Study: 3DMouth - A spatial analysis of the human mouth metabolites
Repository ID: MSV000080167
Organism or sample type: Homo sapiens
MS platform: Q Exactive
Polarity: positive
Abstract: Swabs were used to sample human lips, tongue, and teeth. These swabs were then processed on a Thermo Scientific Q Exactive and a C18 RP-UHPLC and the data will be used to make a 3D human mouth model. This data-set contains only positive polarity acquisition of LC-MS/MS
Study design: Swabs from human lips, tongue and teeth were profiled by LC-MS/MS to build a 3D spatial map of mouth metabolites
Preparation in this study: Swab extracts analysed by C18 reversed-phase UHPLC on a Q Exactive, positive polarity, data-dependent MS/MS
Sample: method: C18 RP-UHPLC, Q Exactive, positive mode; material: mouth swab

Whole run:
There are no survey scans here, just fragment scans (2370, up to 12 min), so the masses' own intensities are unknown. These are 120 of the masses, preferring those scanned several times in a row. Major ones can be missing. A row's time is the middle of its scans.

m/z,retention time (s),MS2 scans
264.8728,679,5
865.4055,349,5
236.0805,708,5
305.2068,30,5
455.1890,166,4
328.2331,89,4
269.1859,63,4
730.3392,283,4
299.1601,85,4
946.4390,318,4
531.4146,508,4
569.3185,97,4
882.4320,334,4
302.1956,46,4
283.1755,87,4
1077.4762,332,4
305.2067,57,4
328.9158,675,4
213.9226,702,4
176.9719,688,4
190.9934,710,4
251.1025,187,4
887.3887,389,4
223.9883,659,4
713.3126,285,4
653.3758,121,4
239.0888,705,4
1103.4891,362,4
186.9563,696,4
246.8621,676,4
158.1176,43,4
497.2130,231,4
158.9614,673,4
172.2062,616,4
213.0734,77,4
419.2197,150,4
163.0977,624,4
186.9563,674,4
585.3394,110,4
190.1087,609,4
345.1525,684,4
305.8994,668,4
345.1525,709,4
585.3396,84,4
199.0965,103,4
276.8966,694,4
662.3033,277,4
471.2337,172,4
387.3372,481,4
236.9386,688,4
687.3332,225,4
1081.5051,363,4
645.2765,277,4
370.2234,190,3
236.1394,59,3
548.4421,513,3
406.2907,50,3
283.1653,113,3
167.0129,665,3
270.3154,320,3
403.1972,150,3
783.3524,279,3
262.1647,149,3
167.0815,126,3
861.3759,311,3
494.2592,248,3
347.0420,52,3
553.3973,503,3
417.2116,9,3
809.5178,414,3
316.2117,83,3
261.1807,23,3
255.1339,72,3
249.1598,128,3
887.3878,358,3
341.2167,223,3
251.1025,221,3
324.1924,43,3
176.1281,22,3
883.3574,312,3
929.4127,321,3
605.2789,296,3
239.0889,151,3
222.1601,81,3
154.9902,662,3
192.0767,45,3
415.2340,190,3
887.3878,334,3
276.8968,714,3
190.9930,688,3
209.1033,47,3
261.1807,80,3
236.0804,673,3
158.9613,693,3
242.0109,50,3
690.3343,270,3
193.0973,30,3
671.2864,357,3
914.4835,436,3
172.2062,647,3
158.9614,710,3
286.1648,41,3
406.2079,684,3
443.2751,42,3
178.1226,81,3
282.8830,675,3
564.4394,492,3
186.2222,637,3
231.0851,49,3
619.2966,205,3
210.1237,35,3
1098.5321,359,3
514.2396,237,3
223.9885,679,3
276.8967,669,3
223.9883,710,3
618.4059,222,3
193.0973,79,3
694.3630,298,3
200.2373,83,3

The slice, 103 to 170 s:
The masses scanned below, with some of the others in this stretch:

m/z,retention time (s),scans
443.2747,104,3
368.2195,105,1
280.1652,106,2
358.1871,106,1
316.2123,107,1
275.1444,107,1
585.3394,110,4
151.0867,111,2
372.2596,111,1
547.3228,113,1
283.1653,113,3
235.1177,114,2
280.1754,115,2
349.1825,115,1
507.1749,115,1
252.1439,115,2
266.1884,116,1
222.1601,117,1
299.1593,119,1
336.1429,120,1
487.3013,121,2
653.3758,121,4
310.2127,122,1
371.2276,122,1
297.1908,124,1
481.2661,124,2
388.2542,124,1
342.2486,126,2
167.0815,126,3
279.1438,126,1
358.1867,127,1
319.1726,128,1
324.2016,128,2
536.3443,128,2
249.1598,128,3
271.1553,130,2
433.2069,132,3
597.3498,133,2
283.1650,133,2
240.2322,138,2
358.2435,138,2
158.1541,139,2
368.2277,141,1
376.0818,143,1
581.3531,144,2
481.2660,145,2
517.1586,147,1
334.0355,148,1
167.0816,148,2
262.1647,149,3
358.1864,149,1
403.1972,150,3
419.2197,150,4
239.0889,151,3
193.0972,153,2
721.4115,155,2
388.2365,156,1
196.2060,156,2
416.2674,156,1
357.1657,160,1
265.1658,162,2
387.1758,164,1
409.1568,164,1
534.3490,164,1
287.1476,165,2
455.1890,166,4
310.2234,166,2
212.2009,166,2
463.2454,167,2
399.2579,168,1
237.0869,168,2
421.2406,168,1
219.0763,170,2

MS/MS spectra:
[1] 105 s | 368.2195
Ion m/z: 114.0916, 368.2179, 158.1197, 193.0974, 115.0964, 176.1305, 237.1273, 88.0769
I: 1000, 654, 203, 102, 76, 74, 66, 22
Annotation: Low-mass fragments fit 158.1197 C8H16NO2+. Ranked ion formulas (unconfirmed): C18H30N3O5+ 0.31.

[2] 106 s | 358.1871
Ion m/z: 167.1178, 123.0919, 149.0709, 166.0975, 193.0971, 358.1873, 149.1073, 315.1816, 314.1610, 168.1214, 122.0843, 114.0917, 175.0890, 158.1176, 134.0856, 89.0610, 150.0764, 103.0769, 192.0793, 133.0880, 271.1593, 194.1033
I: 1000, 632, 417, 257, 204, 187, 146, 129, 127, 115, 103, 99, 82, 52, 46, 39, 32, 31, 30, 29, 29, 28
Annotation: Ion C18H24N5O3+, likely [M+H]+ of C18H23N5O3; structure open. Confidence 0.87.
Fragment ions:
- m/z 114.0917 C6H12NO+
- m/z 123.0919 C7H11N2+
- m/z 149.0709 C8H9N2O+
- m/z 149.1073 C9H13N2+
- m/z 158.1176 C8H16NO2+
- m/z 166.0975 C8H12N3O+
- m/z 167.1178 C9H15N2O+
- m/z 193.0971 C10H13N2O2+
- m/z 314.1610 C16H20N5O2+
- m/z 315.1816 C17H23N4O2+
- m/z 358.1873 precursor

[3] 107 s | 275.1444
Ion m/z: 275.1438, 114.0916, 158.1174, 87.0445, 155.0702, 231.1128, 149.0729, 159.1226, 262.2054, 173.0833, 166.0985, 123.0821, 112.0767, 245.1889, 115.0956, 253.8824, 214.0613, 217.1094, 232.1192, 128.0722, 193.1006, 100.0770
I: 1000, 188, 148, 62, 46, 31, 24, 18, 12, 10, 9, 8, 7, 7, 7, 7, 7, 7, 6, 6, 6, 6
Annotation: Low-mass fragments fit 87.0445 C4H7O2+. Ranked ion formulas (unconfirmed): C12H23N2O3S+ 0.14.

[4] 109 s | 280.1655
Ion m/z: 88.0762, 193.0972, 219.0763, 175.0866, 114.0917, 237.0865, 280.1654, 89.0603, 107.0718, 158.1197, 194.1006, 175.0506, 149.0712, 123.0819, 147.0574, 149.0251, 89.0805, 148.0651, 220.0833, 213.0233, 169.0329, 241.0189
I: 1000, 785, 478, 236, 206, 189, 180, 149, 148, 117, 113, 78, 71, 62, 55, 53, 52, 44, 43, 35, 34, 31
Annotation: Tentative composition C14H22N3O3+. Confidence 0.52.
Fragment ions:
- m/z 88.0762 C4H10NO+
- m/z 107.0718 C4H11O3+
- m/z 114.0917 C6H12NO+
- m/z 123.0819 C8H11O+
- m/z 147.0574 C8H7N2O+
- m/z 149.0251 C8H5O3+
- m/z 149.0712 C8H9N2O+
- m/z 158.1197 C8H16NO2+
- m/z 175.0866 C10H11N2O+
- m/z 193.0972 C10H13N2O2+
- m/z 280.1654 precursor

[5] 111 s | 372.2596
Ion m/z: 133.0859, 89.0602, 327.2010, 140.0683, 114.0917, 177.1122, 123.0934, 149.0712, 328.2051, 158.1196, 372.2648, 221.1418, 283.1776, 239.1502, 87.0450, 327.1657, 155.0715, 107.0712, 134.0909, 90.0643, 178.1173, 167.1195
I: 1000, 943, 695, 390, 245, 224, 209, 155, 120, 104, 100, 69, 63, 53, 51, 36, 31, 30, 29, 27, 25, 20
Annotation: The ion is C16H38NO8+. Confidence 0.93. Likely class: Organooxygen compounds. This scan alone may not settle the call.
Fragment ions:
- m/z 87.0450 C4H7O2+
- m/z 89.0602 C4H9O2+
- m/z 133.0859 C6H13O3+
- m/z 158.1196 C8H16NO2+
- m/z 177.1122 C8H17O4+
- m/z 239.1502 C10H23O6+
- m/z 283.1776 C12H27O7+
- m/z 327.2010 C14H31O8+

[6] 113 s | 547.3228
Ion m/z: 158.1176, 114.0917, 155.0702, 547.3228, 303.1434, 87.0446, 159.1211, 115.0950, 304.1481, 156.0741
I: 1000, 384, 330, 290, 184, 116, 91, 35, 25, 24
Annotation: Low-mass fragments fit 87.0446 C4H7O2+. Ranked ion formulas (unconfirmed): C30H47N2O5S+ 0.10.

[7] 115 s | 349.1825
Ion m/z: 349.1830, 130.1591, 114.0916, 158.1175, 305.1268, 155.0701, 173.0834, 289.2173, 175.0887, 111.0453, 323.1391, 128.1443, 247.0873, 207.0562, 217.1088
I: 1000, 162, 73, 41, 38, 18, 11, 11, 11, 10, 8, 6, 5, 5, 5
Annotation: Tentative composition C14H30NaO8+. This ion alone may not settle the call.

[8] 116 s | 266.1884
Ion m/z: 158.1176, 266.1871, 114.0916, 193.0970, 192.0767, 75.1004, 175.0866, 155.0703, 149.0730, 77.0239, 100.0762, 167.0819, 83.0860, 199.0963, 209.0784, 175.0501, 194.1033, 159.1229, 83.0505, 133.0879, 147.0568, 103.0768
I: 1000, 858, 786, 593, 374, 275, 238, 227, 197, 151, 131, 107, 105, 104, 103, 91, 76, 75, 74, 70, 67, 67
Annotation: The ion is C14H24N3O2+. This scan alone may not settle the call. Confidence 0.93.
Fragment ions:
- m/z 83.0505 C5H7O+
- m/z 83.0860 C6H11+
- m/z 100.0762 C5H10NO+
- m/z 103.0768 C5H11O2+
- m/z 114.0916 C6H12NO+
- m/z 149.0730 C8H9N2O+
- m/z 158.1176 C8H16NO2+
- m/z 167.0819 C8H11N2O2+
- m/z 193.0970 C10H13N2O2+
- m/z 266.1871 precursor

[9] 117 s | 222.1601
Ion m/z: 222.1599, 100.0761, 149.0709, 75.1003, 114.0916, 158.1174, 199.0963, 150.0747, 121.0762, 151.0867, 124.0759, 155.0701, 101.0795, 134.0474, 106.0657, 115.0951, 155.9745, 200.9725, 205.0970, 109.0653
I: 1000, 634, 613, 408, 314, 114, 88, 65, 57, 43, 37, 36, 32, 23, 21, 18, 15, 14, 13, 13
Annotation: Ion C12H20N3O+, likely [M+H]+ of C12H19N3O; structure open. Confidence 0.87. Likely class: Benzene and substituted derivatives.
Ranked candidates for C12H19N3O [M+H]+:
- 3-(5-amino-2-methylphenyl)-1,1-diethylurea, CCN(CC)C(=O)Nc1cc(N)ccc1C (0.05)
- 3-(3-amino-4-methylphenyl)-1,1-diethylurea, CCN(CC)C(=O)Nc1ccc(C)c(N)c1 (0.05)
- 3-(3-amino-2-methylphenyl)-1,1-diethylurea, CCN(CC)C(=O)Nc1cccc(N)c1C (0.04)
- other (0.86)
Fragment ions:
- m/z 100.0761 C5H10NO+
- m/z 114.0916 C6H12NO+
- m/z 121.0762 C7H9N2+
- m/z 124.0759 C7H10NO+
- m/z 149.0709 C8H9N2O+
- m/z 151.0867 C8H11N2O+
- m/z 222.1599 precursor

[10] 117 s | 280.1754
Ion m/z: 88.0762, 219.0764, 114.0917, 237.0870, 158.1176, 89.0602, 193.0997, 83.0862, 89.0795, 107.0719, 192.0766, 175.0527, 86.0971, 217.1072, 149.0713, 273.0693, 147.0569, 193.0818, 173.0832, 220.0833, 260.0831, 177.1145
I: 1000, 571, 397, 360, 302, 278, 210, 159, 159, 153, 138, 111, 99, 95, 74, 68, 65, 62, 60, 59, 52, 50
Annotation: Tentative composition C12H26NO6+. This scan alone may not settle the call. Confidence 0.72.
Fragment ions:
- m/z 83.0862 C6H11+
- m/z 89.0602 C4H9O2+
- m/z 107.0719 C4H11O3+
- m/z 158.1176 C8H16NO2+
- m/z 217.1072 C10H17O5+

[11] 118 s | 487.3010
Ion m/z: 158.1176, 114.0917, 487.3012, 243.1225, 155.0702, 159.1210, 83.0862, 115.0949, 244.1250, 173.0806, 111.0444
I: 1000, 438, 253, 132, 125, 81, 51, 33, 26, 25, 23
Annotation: Low-mass fragments fit 83.0862 C6H11+. Ranked ion formulas (unconfirmed): C24H43N2O8+ 0.20; C28H43N2O3S+ 0.14.

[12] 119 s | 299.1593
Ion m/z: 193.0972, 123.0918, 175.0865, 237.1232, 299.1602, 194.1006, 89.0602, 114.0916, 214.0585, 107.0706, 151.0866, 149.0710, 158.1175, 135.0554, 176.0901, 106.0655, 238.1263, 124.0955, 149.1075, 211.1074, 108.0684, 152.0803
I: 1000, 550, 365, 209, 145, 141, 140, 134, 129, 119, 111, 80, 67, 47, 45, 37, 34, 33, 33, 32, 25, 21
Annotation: Tentative composition C14H23N2O5+. Confidence 0.81.
Fragment ions:
- m/z 89.0602 C4H9O2+
- m/z 107.0706 C4H11O3+
- m/z 114.0916 C6H12NO+
- m/z 123.0918 C7H11N2+
- m/z 135.0554 C7H7N2O+
- m/z 149.0710 C8H9N2O+
- m/z 151.0866 C8H11N2O+
- m/z 158.1175 C8H16NO2+
- m/z 193.0972 C10H13N2O2+
- m/z 237.1232 C12H17N2O3+
- m/z 299.1602 precursor

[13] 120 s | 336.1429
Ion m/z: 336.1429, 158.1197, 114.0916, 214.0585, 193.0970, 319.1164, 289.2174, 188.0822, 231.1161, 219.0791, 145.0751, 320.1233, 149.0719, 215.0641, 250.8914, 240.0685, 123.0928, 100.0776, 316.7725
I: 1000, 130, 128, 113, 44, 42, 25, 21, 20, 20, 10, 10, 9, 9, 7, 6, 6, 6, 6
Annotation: Tentative composition C16H19N5NaO2+. This scan alone may not settle the call. Confidence 0.69.
Fragment ions:
- m/z 100.0776 C5H10NO+
- m/z 114.0916 C6H12NO+
- m/z 123.0928 C7H11N2+
- m/z 149.0719 C8H9N2O+
- m/z 158.1197 C8H16NO2+
- m/z 188.0822 C10H10N3O+
- m/z 214.0585 C9H9N3NaO2+
- m/z 319.1164 C16H16N4NaO2+
- m/z 336.1429 precursor

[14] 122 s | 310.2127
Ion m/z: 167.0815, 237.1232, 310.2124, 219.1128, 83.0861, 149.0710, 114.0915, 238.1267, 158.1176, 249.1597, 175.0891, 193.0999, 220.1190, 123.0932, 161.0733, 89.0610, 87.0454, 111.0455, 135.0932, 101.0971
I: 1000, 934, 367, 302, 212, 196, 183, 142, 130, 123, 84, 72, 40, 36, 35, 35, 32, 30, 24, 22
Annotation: Low-mass fragments fit 83.0861 C6H11+. Ranked ion formulas (unconfirmed): C16H28N3O3+ 0.36.

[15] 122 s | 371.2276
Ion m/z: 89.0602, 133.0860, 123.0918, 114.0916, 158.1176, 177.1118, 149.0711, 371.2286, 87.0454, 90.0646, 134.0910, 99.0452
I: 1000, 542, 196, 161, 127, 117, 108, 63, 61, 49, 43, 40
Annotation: Likely Octaethylene glycol, OCCOCCOCCOCCOCCOCCOCCOCCO (C16H34O9, [M+H]+). Confidence 0.88. Likely class: Organooxygen compounds.
Ranked candidates for C16H34O9 [M+H]+:
- Octaethylene glycol, OCCOCCOCCOCCOCCOCCOCCOCCO (0.88)
- other (0.12)
Fragment ions:
- m/z 87.0454 C4H7O2+
- m/z 89.0602 C4H9O2+
- m/z 133.0860 C6H13O3+
- m/z 177.1118 C8H17O4+
- m/z 371.2286 precursor

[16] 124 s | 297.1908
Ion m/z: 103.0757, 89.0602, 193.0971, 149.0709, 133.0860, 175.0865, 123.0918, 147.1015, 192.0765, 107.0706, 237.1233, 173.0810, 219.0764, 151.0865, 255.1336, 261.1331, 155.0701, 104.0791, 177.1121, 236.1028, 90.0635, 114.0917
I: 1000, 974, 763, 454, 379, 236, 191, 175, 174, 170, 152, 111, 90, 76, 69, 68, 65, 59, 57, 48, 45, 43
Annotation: Tentatively hexaethylene glycol monomethyl ether, COCCOCCOCCOCCOCCOCCO or a related isomer (C13H28O7, [M+H]+). Confidence 0.51.
Ranked candidates for C13H28O7 [M+H]+:
- hexaethylene glycol monomethyl ether, COCCOCCOCCOCCOCCOCCO (0.39)
- other (0.61)
Fragment ions:
- m/z 89.0602 C4H9O2+
- m/z 103.0757 C5H11O2+
- m/z 107.0706 C4H11O3+
- m/z 133.0860 C6H13O3+
- m/z 147.1015 C7H15O3+
- m/z 177.1121 C8H17O4+

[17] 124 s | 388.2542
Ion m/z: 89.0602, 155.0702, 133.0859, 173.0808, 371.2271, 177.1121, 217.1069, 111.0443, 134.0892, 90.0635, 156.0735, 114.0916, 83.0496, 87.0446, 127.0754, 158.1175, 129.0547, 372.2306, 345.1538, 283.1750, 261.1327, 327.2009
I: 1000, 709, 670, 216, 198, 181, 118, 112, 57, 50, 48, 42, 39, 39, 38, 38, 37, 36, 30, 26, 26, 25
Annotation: Appears at about the same time as scan 15, and the two masses fit one molecule, C16H34O9, as [M+H]+ there and [M+NH4]+ here. Tentatively Octaethylene glycol, OCCOCCOCCOCCOCCOCCOCCOCCO (C16H34O9, [M+NH4]+). Confidence 0.54.
Ranked candidates for C16H34O9 [M+NH4]+:
- Octaethylene glycol, OCCOCCOCCOCCOCCOCCOCCOCCO (0.54)
- other (0.46)
Fragment ions:
- m/z 89.0602 C4H9O2+
- m/z 111.0443 C6H7O2+
- m/z 133.0859 C6H13O3+
- m/z 177.1121 C8H17O4+
- m/z 371.2271 C16H35O9+

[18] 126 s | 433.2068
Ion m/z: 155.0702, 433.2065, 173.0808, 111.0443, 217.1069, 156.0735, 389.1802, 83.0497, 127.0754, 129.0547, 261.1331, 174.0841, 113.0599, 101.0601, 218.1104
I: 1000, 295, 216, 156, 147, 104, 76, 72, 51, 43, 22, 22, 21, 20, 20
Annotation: Tentatively 1,4,7,14,17,20-hexaoxacyclohexacosane-8,13,21,26-tetrone, O=C1CCCCC(=O)OCCOCCOC(=O)CCCCC(=O)OCCOCCO1 (C20H32O10, [M+H]+). Confidence 0.67. Likely class: Carboxylic acids and derivatives.
Ranked candidates for C20H32O10 [M+H]+:
- 1,4,7,14,17,20-hexaoxacyclohexacosane-8,13,21,26-tetrone, O=C1CCCCC(=O)OCCOCCOC(=O)CCCCC(=O)OCCOCCO1 (0.67)
- other (0.33)
Fragment ions:
- m/z 83.0497 C5H7O+
- m/z 111.0443 C6H7O2+
- m/z 127.0754 C7H11O2+
- m/z 129.0547 C6H9O3+
- m/z 217.1069 C10H17O5+
- m/z 389.1802 C18H29O9+
- m/z 433.2065 precursor

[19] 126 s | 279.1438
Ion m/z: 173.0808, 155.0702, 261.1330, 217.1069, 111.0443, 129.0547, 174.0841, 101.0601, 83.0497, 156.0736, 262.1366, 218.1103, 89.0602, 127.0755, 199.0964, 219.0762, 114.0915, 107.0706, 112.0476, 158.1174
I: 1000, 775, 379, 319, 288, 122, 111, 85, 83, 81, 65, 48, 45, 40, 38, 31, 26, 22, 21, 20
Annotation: Tentatively O=C(CCCCC(=O)OCCOCCO)OCCO or a related isomer (C12H22O7, [M+H]+). Confidence 0.52. Likely class: Fatty Acyls.
Ranked candidates for C12H22O7 [M+H]+:
- O=C(CCCCC(=O)OCCOCCO)OCCO (0.27)
- 6-[2-[2-(2-hydroxyethoxy)ethoxy]ethoxy]-6-oxohexanoic acid, O=C(O)CCCCC(=O)OCCOCCOCCO (0.03)
- other (0.70)
Fragment ions:
- m/z 83.0497 C5H7O+
- m/z 89.0602 C4H9O2+
- m/z 101.0601 C5H9O2+
- m/z 111.0443 C6H7O2+
- m/z 129.0547 C6H9O3+
- m/z 217.1069 C10H17O5+
- m/z 261.1330 C12H21O6+

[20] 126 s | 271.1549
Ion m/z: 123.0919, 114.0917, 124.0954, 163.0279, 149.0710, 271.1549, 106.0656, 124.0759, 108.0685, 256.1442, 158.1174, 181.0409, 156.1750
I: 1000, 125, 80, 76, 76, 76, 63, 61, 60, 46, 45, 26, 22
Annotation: Tentative composition C15H19N4O+. Confidence 0.54.
Ranked candidates for C15H18N4O [M+H]+:
- 1,3-bis(5-amino-2-methylphenyl)urea, Cc1ccc(N)cc1NC(=O)Nc1cc(N)ccc1C (0.23)
- 1,3-bis(3-amino-4-methylphenyl)urea, Cc1ccc(NC(=O)Nc2ccc(C)c(N)c2)cc1N (0.07)
- other (0.70)
Fragment ions:
- m/z 106.0656 C7H8N+
- m/z 114.0917 C6H12NO+
- m/z 123.0919 C7H11N2+
- m/z 124.0759 C7H10NO+
- m/z 149.0710 C8H9N2O+
- m/z 271.1549 precursor

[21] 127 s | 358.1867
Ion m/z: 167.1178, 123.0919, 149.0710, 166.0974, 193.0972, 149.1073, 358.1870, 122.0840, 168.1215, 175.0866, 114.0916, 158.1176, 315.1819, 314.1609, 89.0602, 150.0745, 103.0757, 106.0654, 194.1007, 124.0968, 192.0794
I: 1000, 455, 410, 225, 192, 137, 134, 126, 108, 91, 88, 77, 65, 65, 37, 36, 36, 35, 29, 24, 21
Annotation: Ion C18H24N5O3+, likely [M+H]+ of C18H23N5O3; structure open. Confidence 0.87.
Fragment ions:
- m/z 114.0916 C6H12NO+
- m/z 123.0919 C7H11N2+
- m/z 149.0710 C8H9N2O+
- m/z 149.1073 C9H13N2+
- m/z 158.1176 C8H16NO2+
- m/z 166.0974 C8H12N3O+
- m/z 167.1178 C9H15N2O+
- m/z 175.0866 C10H11N2O+
- m/z 193.0972 C10H13N2O2+
- m/z 314.1609 C16H20N5O2+
- m/z 315.1819 C17H23N4O2+
- m/z 358.1870 precursor

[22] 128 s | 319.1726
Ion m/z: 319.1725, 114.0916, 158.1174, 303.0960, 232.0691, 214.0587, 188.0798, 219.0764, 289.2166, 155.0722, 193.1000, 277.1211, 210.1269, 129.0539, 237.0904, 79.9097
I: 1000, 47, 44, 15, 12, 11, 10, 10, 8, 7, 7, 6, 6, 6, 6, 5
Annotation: Appears at about the same time as scan 16, and the two masses fit one molecule, C13H28O7, as [M+H]+ there and [M+Na]+ here. That would make the ion C13H28NaO7+.

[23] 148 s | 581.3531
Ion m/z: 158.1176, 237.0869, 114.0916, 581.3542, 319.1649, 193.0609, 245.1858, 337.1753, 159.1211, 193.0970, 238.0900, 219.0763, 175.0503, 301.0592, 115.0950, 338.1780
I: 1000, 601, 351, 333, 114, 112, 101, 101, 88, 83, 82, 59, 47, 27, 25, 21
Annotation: Ranked ion formulas (unconfirmed): C27H53N2O9S+ 0.10.

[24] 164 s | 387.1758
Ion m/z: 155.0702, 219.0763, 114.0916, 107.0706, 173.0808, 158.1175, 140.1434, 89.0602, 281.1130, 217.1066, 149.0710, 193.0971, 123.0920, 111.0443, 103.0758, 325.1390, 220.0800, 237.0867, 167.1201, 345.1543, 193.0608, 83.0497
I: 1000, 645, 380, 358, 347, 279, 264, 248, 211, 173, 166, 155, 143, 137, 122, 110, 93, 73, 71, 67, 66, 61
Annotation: Tentatively Cc1ccc(NC(=O)OCCOCCO)cc1NC(=O)OCCOCCO or a related isomer (C17H26N2O8, [M+H]+). Confidence 0.51.
Ranked candidates for C17H26N2O8 [M+H]+:
- Cc1ccc(NC(=O)OCCOCCO)cc1NC(=O)OCCOCCO (0.41)
- Cc1c(NC(=O)OCCOCCO)cccc1NC(=O)OCCOCCO (0.13)
- other (0.46)
Fragment ions:
- m/z 83.0497 C5H7O+
- m/z 89.0602 C4H9O2+
- m/z 103.0758 C5H11O2+
- m/z 107.0706 C4H11O3+
- m/z 111.0443 C6H7O2+
- m/z 114.0916 C6H12NO+
- m/z 123.0920 C7H11N2+
- m/z 140.1434 C9H18N+
- m/z 149.0710 C8H9N2O+
- m/z 158.1175 C8H16NO2+
- m/z 167.1201 C9H15N2O+
- m/z 193.0608 C9H9N2O3+
- m/z 193.0971 C10H13N2O2+
- m/z 217.1066 C10H17O5+
- m/z 237.0867 C11H13N2O4+
- m/z 281.1130 C13H17N2O5+
- m/z 325.1390 C15H21N2O6+
- m/z 345.1543 C16H25O8+

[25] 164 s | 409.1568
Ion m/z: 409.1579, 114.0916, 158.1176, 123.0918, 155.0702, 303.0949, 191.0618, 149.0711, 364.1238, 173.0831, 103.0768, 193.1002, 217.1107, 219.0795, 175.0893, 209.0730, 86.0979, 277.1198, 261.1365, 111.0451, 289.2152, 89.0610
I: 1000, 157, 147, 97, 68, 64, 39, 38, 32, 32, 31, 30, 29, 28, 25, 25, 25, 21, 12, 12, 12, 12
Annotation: Elutes with scan 24, and the two masses fit one molecule, C17H26N2O8, as [M+H]+ there and [M+Na]+ here. Tentatively Cc1ccc(NC(=O)OCCOCCO)cc1NC(=O)OCCOCCO or a related isomer (C17H26N2O8, [M+Na]+). This ion alone may not settle the call. Confidence 0.50.
Fragment ions:
- m/z 86.0979 C5H12N+
- m/z 89.0610 C4H9O2+
- m/z 103.0768 C5H11O2+
- m/z 111.0451 C6H7O2+
- m/z 114.0916 C6H12NO+
- m/z 123.0918 C7H11N2+
- m/z 149.0711 C8H9N2O+
- m/z 158.1176 C8H16NO2+
- m/z 191.0618 C13H7N2+
- m/z 209.0730 C13H9N2O+
- m/z 277.1198 C14H17N2O4+
- m/z 303.0949 C13H16N2NaO5+
- m/z 409.1579 precursor

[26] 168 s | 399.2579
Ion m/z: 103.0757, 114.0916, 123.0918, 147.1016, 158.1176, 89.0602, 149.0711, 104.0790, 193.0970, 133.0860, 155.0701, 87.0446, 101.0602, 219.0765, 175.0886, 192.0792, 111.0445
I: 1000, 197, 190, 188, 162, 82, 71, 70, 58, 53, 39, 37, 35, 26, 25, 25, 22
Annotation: Tentatively COCCOCCOCCOCCOCCOCCOCCOCCOC (C18H38O9, [M+H]+). Confidence 0.57. Likely class: Organooxygen compounds.
Ranked candidates for C18H38O9 [M+H]+:
- COCCOCCOCCOCCOCCOCCOCCOCCOC (0.57)
- other (0.43)
Fragment ions:
- m/z 89.0602 C4H9O2+
- m/z 103.0757 C5H11O2+
- m/z 133.0860 C6H13O3+
- m/z 147.1016 C7H15O3+

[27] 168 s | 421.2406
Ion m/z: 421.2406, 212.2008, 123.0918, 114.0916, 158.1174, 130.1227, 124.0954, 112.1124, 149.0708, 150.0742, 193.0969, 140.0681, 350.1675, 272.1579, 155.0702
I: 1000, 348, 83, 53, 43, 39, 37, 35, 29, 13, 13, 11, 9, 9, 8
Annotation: Appears at about the same time as scan 26, and together they fit one molecule, C18H38O9, as [M+H]+ there and [M+Na]+ here. The ion is then C18H38NaO9+.

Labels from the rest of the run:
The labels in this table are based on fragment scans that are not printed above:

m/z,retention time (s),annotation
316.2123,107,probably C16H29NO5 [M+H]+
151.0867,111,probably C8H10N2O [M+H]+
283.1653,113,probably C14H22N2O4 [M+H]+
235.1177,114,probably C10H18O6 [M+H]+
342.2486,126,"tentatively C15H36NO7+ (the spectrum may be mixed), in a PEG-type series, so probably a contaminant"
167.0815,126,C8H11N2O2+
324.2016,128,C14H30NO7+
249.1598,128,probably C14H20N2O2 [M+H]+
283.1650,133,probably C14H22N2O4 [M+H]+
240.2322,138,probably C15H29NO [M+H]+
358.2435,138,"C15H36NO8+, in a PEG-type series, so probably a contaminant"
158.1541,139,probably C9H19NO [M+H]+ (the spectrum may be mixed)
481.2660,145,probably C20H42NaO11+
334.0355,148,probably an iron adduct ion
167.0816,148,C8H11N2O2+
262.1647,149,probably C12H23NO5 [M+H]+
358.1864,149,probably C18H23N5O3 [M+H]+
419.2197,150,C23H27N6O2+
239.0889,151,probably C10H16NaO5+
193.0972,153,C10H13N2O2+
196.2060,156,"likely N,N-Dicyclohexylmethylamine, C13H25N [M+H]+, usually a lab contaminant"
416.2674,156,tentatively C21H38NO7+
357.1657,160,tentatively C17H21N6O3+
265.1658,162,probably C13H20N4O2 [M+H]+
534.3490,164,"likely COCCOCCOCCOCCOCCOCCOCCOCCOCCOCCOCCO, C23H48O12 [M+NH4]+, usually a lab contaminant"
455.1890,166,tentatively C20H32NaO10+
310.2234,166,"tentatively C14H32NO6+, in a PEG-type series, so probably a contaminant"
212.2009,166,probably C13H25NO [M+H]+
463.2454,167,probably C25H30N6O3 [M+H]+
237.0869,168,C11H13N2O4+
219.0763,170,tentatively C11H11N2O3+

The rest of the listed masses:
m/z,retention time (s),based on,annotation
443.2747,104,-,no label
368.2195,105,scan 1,no label
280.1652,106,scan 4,tentatively C14H22N3O3+
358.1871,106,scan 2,probably C18H23N5O3 [M+H]+
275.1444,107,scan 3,no label
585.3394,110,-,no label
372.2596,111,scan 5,probably C16H38NO8+
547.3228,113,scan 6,no label
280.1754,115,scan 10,tentatively C12H26NO6+
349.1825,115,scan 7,tentatively C14H30NaO8+
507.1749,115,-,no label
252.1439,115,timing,probably [M+NH4]+ of the molecule that gives 235.1177 (C10H18O6)
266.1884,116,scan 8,probably C14H24N3O2+
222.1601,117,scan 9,probably C12H19N3O [M+H]+
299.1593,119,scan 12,tentatively C14H23N2O5+
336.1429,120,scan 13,tentatively C16H19N5NaO2+
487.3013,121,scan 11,no label
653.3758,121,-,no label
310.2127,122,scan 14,no label
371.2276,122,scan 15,"likely Octaethylene glycol, C16H34O9 [M+H]+, usually a lab contaminant"
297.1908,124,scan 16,"tentatively hexaethylene glycol monomethyl ether or an isomer, C13H28O7 [M+H]+, usually a lab contaminant"
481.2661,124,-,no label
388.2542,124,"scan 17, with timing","probably [M+NH4]+ of the molecule that gives 371.2276 (likely Octaethylene glycol), usually a lab contaminant"
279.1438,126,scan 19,"tentatively O=C(CCCCC(=O)OCCOCCO)OCCO or an isomer, C12H22O7 [M+H]+, usually a lab contaminant"
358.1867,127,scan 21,probably C18H23N5O3 [M+H]+
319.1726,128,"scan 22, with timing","probably [M+Na]+ of the molecule that gives 297.1908 (tentatively hexaethylene glycol monomethyl ether or an isomer), usually a lab contaminant"
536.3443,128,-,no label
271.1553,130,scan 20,tentatively C15H19N4O+
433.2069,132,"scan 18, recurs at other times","tentatively 1,4,7,14,17,20-hexaoxacyclohexacosane-8,13,21,26-tetrone, C20H32O10 [M+H]+, usually a lab contaminant (perhaps background, or a peak's tail)"
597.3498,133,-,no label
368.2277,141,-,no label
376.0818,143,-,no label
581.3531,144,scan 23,no label
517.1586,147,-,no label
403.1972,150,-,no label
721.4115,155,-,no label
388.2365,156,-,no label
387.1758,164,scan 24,"tentatively Cc1ccc(NC(=O)OCCOCCO)cc1NC(=O)OCCOCCO or an isomer, C17H26N2O8 [M+H]+, usually a lab contaminant"
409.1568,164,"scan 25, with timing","probably [M+Na]+ of the molecule that gives 387.1758 (tentatively Cc1ccc(NC(=O)OCCOCCO)cc1NC(=O)OCCOCCO or an isomer), usually a lab contaminant"
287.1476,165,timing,probably [M+Na]+ of the molecule that gives 265.1658 (C13H20N4O2)
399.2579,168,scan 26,"tentatively COCCOCCOCCOCCOCCOCCOCCOCCOC, C18H38O9 [M+H]+, usually a lab contaminant"
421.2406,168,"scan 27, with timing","probably [M+Na]+ of the molecule that gives 399.2579 (tentatively COCCOCCOCCOCCOCCOCCOCCOCCOC), usually a lab contaminant"

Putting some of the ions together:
- At 114 s, 2 masses probably come from one molecule, C10H18O6: 235.1177 [M+H]+ and 252.1439 [M+NH4]+.
- At 122 s, 2 masses probably come from one molecule, likely Octaethylene glycol (C16H34O9), usually a lab contaminant: 371.2276 [M+H]+ and 388.2542 [M+NH4]+.
- At 124 s, 2 masses probably come from one molecule, tentatively hexaethylene glycol monomethyl ether or an isomer (C13H28O7), usually a lab contaminant: 297.1908 [M+H]+ and 319.1726 [M+Na]+.
- At 162 s, 2 masses probably come from one molecule, C13H20N4O2: 265.1658 [M+H]+ and 287.1476 [M+Na]+.
- At 164 s, 2 masses probably come from one molecule, tentatively Cc1ccc(NC(=O)OCCOCCO)cc1NC(=O)OCCOCCO or an isomer (C17H26N2O8), usually a lab contaminant: 387.1758 [M+H]+ and 409.1568 [M+Na]+.
- At 168 s, 2 masses probably come from one molecule, tentatively COCCOCCOCCOCCOCCOCCOCCOCCOC (C18H38O9), usually a lab contaminant: 399.2579 [M+H]+ and 421.2406 [M+Na]+.